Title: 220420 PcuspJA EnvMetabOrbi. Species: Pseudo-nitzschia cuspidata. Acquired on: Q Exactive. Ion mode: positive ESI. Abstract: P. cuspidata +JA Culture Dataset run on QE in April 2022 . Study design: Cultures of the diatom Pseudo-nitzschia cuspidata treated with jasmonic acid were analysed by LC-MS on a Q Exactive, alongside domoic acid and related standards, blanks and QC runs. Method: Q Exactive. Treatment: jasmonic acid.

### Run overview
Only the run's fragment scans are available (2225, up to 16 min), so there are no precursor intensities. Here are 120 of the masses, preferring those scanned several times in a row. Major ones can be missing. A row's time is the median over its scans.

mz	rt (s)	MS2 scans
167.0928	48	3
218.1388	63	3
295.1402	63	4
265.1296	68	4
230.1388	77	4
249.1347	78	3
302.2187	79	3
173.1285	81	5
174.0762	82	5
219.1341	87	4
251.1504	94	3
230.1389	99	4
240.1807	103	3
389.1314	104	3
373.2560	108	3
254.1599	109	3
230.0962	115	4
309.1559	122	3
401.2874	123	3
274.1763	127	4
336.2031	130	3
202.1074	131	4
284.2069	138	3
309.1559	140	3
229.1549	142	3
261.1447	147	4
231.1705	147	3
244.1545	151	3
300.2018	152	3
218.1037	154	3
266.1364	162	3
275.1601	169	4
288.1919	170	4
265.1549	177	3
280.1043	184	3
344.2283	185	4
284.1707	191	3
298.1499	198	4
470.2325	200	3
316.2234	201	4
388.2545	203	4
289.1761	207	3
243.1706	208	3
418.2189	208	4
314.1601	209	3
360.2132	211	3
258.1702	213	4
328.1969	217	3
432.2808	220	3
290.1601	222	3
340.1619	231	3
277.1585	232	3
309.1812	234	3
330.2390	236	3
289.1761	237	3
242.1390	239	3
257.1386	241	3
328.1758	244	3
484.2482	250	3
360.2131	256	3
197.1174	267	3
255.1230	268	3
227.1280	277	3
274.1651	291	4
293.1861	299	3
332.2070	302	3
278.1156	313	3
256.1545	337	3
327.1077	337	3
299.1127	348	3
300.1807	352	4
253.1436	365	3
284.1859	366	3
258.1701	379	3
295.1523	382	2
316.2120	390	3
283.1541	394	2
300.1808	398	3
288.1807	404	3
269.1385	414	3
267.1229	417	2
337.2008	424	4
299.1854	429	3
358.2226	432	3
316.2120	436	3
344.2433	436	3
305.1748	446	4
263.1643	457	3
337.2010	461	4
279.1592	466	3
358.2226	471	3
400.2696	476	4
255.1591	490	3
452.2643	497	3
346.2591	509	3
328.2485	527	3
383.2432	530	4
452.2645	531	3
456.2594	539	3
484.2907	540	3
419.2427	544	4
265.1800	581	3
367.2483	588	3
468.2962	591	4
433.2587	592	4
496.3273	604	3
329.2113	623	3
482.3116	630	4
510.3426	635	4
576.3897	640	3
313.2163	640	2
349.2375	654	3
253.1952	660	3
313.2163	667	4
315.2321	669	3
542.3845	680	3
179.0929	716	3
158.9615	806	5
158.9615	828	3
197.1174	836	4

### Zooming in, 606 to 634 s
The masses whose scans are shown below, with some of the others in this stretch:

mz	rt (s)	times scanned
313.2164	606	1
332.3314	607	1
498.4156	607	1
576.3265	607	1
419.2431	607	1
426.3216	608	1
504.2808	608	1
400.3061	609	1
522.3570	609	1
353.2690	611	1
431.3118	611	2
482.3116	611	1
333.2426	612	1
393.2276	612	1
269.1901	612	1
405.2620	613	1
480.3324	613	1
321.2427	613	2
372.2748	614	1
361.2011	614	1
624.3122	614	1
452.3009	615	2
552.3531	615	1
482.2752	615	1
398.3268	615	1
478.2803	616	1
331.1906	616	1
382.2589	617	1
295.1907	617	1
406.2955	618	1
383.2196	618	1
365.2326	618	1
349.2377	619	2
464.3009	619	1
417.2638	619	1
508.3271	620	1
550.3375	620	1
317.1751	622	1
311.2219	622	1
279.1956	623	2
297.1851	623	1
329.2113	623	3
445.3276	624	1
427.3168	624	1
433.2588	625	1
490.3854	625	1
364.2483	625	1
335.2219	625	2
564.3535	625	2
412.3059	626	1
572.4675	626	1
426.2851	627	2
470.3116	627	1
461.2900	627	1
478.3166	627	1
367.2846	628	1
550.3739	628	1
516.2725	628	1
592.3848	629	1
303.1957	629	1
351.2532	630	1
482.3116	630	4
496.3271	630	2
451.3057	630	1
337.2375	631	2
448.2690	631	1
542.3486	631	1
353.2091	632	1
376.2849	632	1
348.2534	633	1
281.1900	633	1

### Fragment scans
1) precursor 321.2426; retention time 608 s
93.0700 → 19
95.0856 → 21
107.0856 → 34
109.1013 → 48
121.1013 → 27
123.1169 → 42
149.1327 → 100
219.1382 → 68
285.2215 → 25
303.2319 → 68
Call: Likely formula C20H32O3 ([M+H]+, ion C20H33O3+).
Annotated peaks:
303.2319 C20H31O2+ loss of H2O
285.2215 C20H29O+ loss of 2 H2O
219.1382 C14H19O2+
149.1327 C11H17+
123.1169 C9H15+
109.1013 C8H13+
107.0856 C8H11+
95.0856 C7H11+
93.0700 C7H9+

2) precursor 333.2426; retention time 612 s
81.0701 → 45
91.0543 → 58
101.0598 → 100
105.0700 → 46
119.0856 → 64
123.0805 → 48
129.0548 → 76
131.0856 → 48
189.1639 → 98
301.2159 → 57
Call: Composition C21H33O3+; not identified further.
Annotated peaks:
301.2159 C20H29O2+ loss of CH4O
189.1639 C14H21+
129.0548 C6H9O3+
119.0856 C9H11+
105.0700 C8H9+
101.0598 C5H9O2+
91.0543 C7H7+
81.0701 C6H9+

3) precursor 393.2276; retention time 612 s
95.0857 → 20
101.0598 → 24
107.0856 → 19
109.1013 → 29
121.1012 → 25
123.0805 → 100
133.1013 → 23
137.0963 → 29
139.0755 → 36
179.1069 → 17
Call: Ion formula probably C22H33O6+.
Annotated peaks:
179.1069 C11H15O2+
139.0755 C8H11O2+
137.0963 C9H13O+
109.1013 C8H13+
107.0856 C8H11+
101.0598 C5H9O2+
95.0857 C7H11+

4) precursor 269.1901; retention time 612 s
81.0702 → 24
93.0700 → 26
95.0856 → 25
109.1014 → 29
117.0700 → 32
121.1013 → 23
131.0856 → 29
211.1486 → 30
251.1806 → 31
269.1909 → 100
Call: Composition C19H25O+; not identified further.
Ranked candidates:
CC12CCC(O)CC1=CCC1=C2CCC2(C)C(=O)CCC12 as [M+H-H2O]+ (0.14)
CC12CCC3C(C=CC4=CC=CCC43C)C1CCC2=O as [M+H]+ (0.13)
something else (0.73)
Annotated peaks:
269.1909 precursor
251.1806 C19H23+ loss of H2O
211.1486 C16H19+ loss of C3H6O
117.0700 C9H9+
109.1014 C8H13+
95.0856 C7H11+
93.0700 C7H9+
81.0702 C6H9+

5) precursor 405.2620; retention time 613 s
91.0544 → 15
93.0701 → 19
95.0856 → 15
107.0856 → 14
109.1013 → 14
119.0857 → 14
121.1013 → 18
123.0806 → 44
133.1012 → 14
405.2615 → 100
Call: Low-mass fragments fit 119.0857 C9H11+, 109.1013 C8H13+, 107.0856 C8H11+, 95.0856 C7H11+, 93.0701 C7H9+, 91.0544 C7H7+.

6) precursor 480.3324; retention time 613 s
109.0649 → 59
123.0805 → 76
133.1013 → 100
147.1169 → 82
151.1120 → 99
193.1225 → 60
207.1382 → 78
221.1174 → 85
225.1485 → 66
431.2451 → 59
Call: Composition C27H46NO6+; not identified further.
Annotated peaks:
225.1485 C13H21O3+
221.1174 C13H17O3+
207.1382 C13H19O2+
193.1225 C12H17O2+
151.1120 C10H15O+
147.1169 C11H15+
109.0649 C7H9O+

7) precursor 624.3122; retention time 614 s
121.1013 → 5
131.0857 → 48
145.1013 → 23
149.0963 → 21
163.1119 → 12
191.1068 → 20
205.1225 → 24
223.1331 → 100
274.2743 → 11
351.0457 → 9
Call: Low-mass fragments fit 163.1119 C11H15O+, 149.0963 C10H13O+, 145.1013 C11H13+. Tentative formulas, best first: C26H52NNaO12P+ 0.20.

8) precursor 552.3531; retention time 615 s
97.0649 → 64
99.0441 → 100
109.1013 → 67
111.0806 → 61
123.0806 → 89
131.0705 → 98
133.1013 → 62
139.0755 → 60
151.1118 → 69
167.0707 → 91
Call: Composition C30H50NO8+; not identified further.
Annotated peaks:
167.0707 C9H11O3+
151.1118 C10H15O+
139.0755 C8H11O2+
131.0705 C6H11O3+
111.0806 C7H11O+
109.1013 C8H13+
99.0441 C5H7O2+
97.0649 C6H9O+

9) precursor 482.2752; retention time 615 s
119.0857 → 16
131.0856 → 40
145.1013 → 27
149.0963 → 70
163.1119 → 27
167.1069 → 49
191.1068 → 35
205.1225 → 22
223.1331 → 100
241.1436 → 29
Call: Likely formula C25H36O8 ([M+NH4]+, ion C25H40NO8+).
Annotated peaks:
241.1436 C13H21O4+
223.1331 C13H19O3+
205.1225 C13H17O2+
191.1068 C12H15O2+
167.1069 C10H15O2+
163.1119 C11H15O+
149.0963 C10H13O+
145.1013 C11H13+
119.0857 C9H11+

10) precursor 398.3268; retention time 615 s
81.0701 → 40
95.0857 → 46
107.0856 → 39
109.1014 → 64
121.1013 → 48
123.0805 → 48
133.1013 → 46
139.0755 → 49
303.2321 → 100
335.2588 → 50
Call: Likely formula C23H40O4 ([M+NH4]+, ion C23H44NO4+).
Annotated peaks:
335.2588 C21H35O3+
303.2321 C20H31O2+
139.0755 C8H11O2+
109.1014 C8H13+
107.0856 C8H11+
95.0857 C7H11+
81.0701 C6H9+

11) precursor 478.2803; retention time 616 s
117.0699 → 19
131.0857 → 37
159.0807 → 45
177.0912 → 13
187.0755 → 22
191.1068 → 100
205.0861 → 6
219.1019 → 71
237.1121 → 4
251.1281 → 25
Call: Likely formula C26H36O7 ([M+NH4]+, ion C26H40NO7+).
Annotated peaks:
251.1281 C14H19O4+
237.1121 C13H17O4+
219.1019 C13H15O3+
205.0861 C12H13O3+
191.1068 C12H15O2+
187.0755 C12H11O2+
177.0912 C11H13O2+
159.0807 C11H11O+
117.0699 C9H9+

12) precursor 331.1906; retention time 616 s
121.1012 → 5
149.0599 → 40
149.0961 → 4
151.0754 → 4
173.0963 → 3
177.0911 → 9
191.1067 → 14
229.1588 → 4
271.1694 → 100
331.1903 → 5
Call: Likely formula C20H26O4 ([M+H]+, ion C20H27O4+).
Annotated peaks:
331.1903 precursor
271.1694 C18H23O2+ loss of C2H4O2
229.1588 C16H21O+
191.1067 C12H15O2+
177.0911 C11H13O2+
149.0961 C10H13O+
149.0599 C9H9O2+

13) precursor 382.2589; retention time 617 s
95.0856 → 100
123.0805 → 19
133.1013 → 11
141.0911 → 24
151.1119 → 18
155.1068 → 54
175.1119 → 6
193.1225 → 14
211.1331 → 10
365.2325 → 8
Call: Composition C21H36NO5+; not identified further.
Annotated peaks:
365.2325 C21H33O5+ loss of NH3
211.1331 C12H19O3+
193.1225 C12H17O2+
175.1119 C12H15O+
155.1068 C9H15O2+
151.1119 C10H15O+
141.0911 C8H13O2+
95.0856 C7H11+

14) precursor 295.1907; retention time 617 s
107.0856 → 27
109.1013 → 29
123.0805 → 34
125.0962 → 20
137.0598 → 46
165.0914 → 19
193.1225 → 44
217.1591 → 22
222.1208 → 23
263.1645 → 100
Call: Likely formula C17H26O4 ([M+H]+, ion C17H27O4+).
Annotated peaks:
263.1645 C16H23O3+ loss of CH4O
217.1591 C15H21O+ loss of C2H6O3
193.1225 C12H17O2+
165.0914 C10H13O2+
137.0598 C8H9O2+
125.0962 C8H13O+
109.1013 C8H13+
107.0856 C8H11+

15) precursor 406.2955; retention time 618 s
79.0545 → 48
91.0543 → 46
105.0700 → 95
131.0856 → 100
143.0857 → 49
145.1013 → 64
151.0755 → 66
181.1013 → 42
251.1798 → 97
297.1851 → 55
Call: Likely formula C24H36O4 ([M+NH4]+, ion C24H40NO4+).
Annotated peaks:
181.1013 C14H13+
151.0755 C9H11O2+
145.1013 C11H13+
143.0857 C11H11+
105.0700 C8H9+
91.0543 C7H7+
79.0545 C6H7+

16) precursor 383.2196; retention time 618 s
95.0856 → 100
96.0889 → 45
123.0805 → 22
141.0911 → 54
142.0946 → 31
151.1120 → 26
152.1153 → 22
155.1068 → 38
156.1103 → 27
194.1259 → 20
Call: Ion formula probably C22H32NaO4+.
Annotated peaks:
155.1068 C9H15O2+
151.1120 C10H15O+
141.0911 C8H13O2+
95.0856 C7H11+

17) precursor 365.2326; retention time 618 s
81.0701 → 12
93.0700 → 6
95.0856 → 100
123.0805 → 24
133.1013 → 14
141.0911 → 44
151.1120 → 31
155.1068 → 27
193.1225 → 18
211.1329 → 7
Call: Ion formula probably C21H33O5+.
Annotated peaks:
211.1329 C12H19O3+
193.1225 C12H17O2+
155.1068 C9H15O2+
151.1120 C10H15O+
141.0911 C8H13O2+
95.0856 C7H11+
93.0700 C7H9+
81.0701 C6H9+

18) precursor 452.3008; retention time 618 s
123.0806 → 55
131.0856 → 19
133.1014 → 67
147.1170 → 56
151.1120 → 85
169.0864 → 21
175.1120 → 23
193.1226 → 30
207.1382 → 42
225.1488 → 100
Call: Likely formula C25H38O6 ([M+NH4]+, ion C25H42NO6+).
Annotated peaks:
225.1488 C13H21O3+
207.1382 C13H19O2+
193.1226 C12H17O2+
175.1120 C12H15O+
169.0864 C9H13O3+
151.1120 C10H15O+
147.1170 C11H15+

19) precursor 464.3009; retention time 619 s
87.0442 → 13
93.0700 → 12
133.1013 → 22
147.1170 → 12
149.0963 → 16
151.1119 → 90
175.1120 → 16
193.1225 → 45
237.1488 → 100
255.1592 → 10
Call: Composition C26H42NO6+; not identified further.
Annotated peaks:
255.1592 C14H23O4+
237.1488 C14H21O3+
193.1225 C12H17O2+
175.1120 C12H15O+
151.1119 C10H15O+
149.0963 C10H13O+
147.1170 C11H15+
93.0700 C7H9+
87.0442 C4H7O2+

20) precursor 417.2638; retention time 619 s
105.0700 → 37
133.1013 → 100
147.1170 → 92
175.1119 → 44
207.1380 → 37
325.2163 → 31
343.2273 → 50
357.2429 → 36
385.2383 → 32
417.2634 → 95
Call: Composition C25H37O5+; not identified further.
Annotated peaks:
417.2634 precursor
385.2383 C24H33O4+ loss of CH4O
357.2429 C23H33O3+ loss of C2H4O2
343.2273 C22H31O3+ loss of C3H6O2
325.2163 C22H29O2+ loss of C3H8O3
207.1380 C13H19O2+
175.1119 C12H15O+
147.1170 C11H15+
105.0700 C8H9+

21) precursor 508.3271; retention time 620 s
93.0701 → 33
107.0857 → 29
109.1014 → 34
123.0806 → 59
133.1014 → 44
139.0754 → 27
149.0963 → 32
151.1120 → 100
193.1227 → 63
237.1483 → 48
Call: Ion formula probably C28H46NO7+.
Annotated peaks:
237.1483 C14H21O3+
193.1227 C12H17O2+
151.1120 C10H15O+
149.0963 C10H13O+
139.0754 C8H11O2+
109.1014 C8H13+
107.0857 C8H11+
93.0701 C7H9+

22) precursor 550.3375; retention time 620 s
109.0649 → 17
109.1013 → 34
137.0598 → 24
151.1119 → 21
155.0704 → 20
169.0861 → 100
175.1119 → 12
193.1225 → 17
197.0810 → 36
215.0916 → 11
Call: Ion formula probably C30H48NO8+.
Annotated peaks:
215.0916 C10H15O5+
197.0810 C10H13O4+
193.1225 C12H17O2+
175.1119 C12H15O+
169.0861 C9H13O3+
155.0704 C8H11O3+
151.1119 C10H15O+
137.0598 C8H9O2+
109.1013 C8H13+
109.0649 C7H9O+

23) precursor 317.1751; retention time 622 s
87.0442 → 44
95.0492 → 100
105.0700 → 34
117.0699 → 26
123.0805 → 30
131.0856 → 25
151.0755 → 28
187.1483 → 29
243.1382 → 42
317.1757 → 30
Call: Composition C19H25O4+; not identified further.
Annotated peaks:
317.1757 precursor
243.1382 C16H19O2+ loss of C3H6O2
187.1483 C14H19+
151.0755 C9H11O2+
117.0699 C9H9+
105.0700 C8H9+
95.0492 C6H7O+
87.0442 C4H7O2+

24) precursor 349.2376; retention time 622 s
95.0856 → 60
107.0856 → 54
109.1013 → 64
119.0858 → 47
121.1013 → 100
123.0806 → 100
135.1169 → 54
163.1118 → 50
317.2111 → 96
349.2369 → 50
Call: Composition C21H33O4+; not identified further.
Annotated peaks:
349.2369 precursor
317.2111 C20H29O3+ loss of CH4O
163.1118 C11H15O+
135.1169 C10H15+
119.0858 C9H11+
109.1013 C8H13+
107.0856 C8H11+
95.0856 C7H11+

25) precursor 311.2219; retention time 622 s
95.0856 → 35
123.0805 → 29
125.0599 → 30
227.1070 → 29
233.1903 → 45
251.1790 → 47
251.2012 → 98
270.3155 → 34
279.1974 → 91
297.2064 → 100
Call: Likely formula C18H30O4 ([M+H]+, ion C18H31O4+).
Annotated peaks:
297.2064 C17H29O4+ loss of CH2
251.2012 C16H27O2+ loss of C2H4O2
233.1903 C16H25O+ loss of C2H6O3
125.0599 C7H9O2+
95.0856 C7H11+

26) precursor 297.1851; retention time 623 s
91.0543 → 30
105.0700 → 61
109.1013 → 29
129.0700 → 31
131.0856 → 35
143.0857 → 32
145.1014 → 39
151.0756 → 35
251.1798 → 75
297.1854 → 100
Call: Composition C20H25O2+; not identified further.
Annotated peaks:
297.1854 precursor
251.1798 C19H23+ loss of CH2O2
151.0756 C9H11O2+
145.1014 C11H13+
143.0857 C11H11+
129.0700 C10H9+
109.1013 C8H13+
105.0700 C8H9+
91.0543 C7H7+

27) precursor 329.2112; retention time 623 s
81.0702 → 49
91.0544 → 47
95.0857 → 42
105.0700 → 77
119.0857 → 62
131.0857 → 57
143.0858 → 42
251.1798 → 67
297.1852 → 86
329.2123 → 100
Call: Composition C21H29O3+; not identified further.
Annotated peaks:
329.2123 precursor
297.1852 C20H25O2+ loss of CH4O
251.1798 C19H23+ loss of C2H6O3
143.0858 C11H11+
119.0857 C9H11+
105.0700 C8H9+
95.0857 C7H11+
91.0544 C7H7+
81.0702 C6H9+

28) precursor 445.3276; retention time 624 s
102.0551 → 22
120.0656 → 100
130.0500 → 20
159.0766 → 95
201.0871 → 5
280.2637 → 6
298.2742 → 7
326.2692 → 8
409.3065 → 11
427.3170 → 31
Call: Likely formula C23H44N2O6 ([M+H]+, ion C23H45N2O6+). Class: Carboxylic acids and derivatives.
Annotated peaks:
427.3170 C23H43N2O5+ loss of H2O
409.3065 C23H41N2O4+ loss of 2 H2O
326.2692 C19H36NO3+
298.2742 C18H36NO2+
280.2637 C18H34NO+
201.0871 C8H13N2O4+
159.0766 C6H11N2O3+
130.0500 C5H8NO3+
120.0656 C4H10NO3+
102.0551 C4H8NO2+

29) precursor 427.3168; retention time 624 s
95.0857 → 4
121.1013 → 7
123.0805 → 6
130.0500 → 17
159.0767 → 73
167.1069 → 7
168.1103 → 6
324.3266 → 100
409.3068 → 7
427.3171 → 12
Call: Appears at about the same time as scan 28, and together they fit one molecule, C23H44N2O6, as [M+H]+ there and [M+H-H2O]+ here. The ion is then C23H43N2O5+.
Annotated peaks:
427.3171 precursor
409.3068 C23H41N2O4+ loss of H2O
324.3266 C21H42NO+
167.1069 C10H15O2+
159.0767 C6H11N2O3+
130.0500 C5H8NO3+
95.0857 C7H11+

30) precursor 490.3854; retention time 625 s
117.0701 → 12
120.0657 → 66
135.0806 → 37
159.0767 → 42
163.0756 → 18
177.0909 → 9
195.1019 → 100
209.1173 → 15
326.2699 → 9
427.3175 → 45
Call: Low-mass fragments fit 159.0767 C6H11N2O3+, 135.0806 C9H11O+, 120.0657 C4H10NO3+, 117.0701 C9H9+. Tentative formulas, best first: C25H52N3O6+ 0.27.

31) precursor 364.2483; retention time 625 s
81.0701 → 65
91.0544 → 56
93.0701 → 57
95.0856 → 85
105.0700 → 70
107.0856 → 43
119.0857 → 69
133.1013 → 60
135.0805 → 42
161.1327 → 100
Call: Likely formula C21H30O4 ([M+NH4]+, ion C21H34NO4+).
Annotated peaks:
161.1327 C12H17+
135.0805 C9H11O+
119.0857 C9H11+
107.0856 C8H11+
105.0700 C8H9+
95.0856 C7H11+
93.0701 C7H9+
91.0544 C7H7+
81.0701 C6H9+

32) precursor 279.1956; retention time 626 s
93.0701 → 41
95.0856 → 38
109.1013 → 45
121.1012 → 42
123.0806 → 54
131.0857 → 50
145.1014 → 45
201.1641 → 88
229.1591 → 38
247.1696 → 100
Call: Composition C17H27O3+; not identified further.
Annotated peaks:
247.1696 C16H23O2+ loss of CH4O
229.1591 C16H21O+
201.1641 C15H21+ loss of C2H6O3
145.1014 C11H13+
109.1013 C8H13+
95.0856 C7H11+
93.0701 C7H9+

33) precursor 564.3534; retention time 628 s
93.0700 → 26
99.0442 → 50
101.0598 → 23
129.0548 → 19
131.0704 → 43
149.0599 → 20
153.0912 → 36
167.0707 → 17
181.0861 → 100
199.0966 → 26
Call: Likely formula C31H46O8 ([M+NH4]+, ion C31H50NO8+).
Annotated peaks:
199.0966 C10H15O4+
181.0861 C10H13O3+
167.0707 C9H11O3+
153.0912 C9H13O2+
149.0599 C9H9O2+
131.0704 C6H11O3+
129.0548 C6H9O3+
101.0598 C5H9O2+
99.0442 C5H7O2+
93.0700 C7H9+

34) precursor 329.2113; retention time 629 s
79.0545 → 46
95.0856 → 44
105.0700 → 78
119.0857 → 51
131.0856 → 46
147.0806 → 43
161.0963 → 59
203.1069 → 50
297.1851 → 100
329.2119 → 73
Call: Elutes with scan 31, and the two masses fit one molecule, C21H30O4, as [M+NH4]+ there and [M+H-H2O]+ here. That would make the ion C21H29O3+.
Annotated peaks:
329.2119 precursor
297.1851 C20H25O2+ loss of CH4O
203.1069 C13H15O2+
161.0963 C11H13O+
147.0806 C10H11O+
119.0857 C9H11+
105.0700 C8H9+
95.0856 C7H11+
79.0545 C6H7+

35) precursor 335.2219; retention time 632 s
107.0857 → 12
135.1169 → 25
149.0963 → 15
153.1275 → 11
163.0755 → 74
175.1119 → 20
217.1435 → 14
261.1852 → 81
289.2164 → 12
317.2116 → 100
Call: Composition C20H31O4+; not identified further.
Annotated peaks:
317.2116 C20H29O3+ loss of H2O
289.2164 C19H29O2+ loss of CH2O2
261.1852 C17H25O2+ loss of C3H6O2
217.1435 C11H21O4+
175.1119 C12H15O+
163.0755 C10H11O2+
153.1275 C10H17O+
149.0963 C10H13O+
135.1169 C10H15+
107.0857 C8H11+

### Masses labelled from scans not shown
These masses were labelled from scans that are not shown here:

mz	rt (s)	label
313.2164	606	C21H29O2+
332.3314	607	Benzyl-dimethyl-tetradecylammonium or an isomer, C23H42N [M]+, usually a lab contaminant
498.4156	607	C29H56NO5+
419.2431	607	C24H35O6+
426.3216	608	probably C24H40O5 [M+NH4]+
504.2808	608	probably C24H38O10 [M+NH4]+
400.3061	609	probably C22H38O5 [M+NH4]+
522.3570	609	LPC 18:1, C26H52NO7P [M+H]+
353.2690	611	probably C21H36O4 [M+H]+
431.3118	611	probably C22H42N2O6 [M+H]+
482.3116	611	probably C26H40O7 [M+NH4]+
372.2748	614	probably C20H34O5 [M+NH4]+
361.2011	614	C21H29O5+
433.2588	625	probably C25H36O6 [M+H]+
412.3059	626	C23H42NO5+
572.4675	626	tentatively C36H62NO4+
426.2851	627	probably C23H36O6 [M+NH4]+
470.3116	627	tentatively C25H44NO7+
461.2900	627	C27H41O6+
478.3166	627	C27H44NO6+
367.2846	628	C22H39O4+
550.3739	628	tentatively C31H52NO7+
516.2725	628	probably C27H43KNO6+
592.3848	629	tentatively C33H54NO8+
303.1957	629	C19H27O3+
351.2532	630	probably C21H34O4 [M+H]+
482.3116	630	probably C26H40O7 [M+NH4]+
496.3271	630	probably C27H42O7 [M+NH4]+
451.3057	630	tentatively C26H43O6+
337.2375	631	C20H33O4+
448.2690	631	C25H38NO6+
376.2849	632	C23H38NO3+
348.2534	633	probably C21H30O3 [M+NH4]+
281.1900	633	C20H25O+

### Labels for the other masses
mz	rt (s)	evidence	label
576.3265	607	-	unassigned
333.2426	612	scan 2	C21H33O3+
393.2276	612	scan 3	tentatively C22H33O6+
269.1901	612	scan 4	C19H25O+
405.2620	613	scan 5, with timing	probably [M+Na]+ of the molecule that gives 400.3061 (C22H38O5)
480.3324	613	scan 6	C27H46NO6+
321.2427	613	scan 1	probably C20H32O3 [M+H]+
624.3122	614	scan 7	unassigned
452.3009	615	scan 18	probably C25H38O6 [M+NH4]+
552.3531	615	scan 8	C30H50NO8+
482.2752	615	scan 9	probably C25H36O8 [M+NH4]+
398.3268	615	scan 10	probably C23H40O4 [M+NH4]+
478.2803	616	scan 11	probably C26H36O7 [M+NH4]+
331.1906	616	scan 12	probably C20H26O4 [M+H]+
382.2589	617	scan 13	C21H36NO5+
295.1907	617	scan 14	probably C17H26O4 [M+H]+
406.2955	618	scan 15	probably C24H36O4 [M+NH4]+
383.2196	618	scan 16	tentatively C22H32NaO4+
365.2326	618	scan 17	tentatively C21H33O5+
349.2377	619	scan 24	C21H33O4+
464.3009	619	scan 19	C26H42NO6+
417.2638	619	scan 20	C25H37O5+
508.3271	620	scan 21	tentatively C28H46NO7+
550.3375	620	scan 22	tentatively C30H48NO8+
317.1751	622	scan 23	C19H25O4+
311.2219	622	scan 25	probably C18H30O4 [M+H]+
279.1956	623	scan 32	C17H27O3+
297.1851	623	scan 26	C20H25O2+
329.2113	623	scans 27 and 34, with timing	probably [M+H-H2O]+ of the molecule that gives 364.2483 (C21H30O4)
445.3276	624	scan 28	probably C23H44N2O6 [M+H]+
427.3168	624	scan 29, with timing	probably [M+H-H2O]+ of the molecule that gives 445.3276 (C23H44N2O6)
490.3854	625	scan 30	unassigned
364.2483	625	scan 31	probably C21H30O4 [M+NH4]+
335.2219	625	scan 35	C20H31O4+
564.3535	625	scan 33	probably C31H46O8 [M+NH4]+
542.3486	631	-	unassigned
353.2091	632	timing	probably [M+Na]+ of the molecule that gives 348.2534 (C21H30O3)

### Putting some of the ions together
- At 609 s, 2 masses probably come from one molecule, C22H38O5: 400.3061 [M+NH4]+ and 405.2620 [M+Na]+.
- At 624 s, 2 masses probably come from one molecule, C23H44N2O6: 445.3276 [M+H]+ and 427.3168 [M+H-H2O]+.
- At 625 s, 2 masses probably come from one molecule, C21H30O4: 364.2483 [M+NH4]+ and 329.2113 [M+H-H2O]+.
- At 633 s, 2 masses probably come from one molecule, C21H30O3: 348.2534 [M+NH4]+ and 353.2091 [M+Na]+.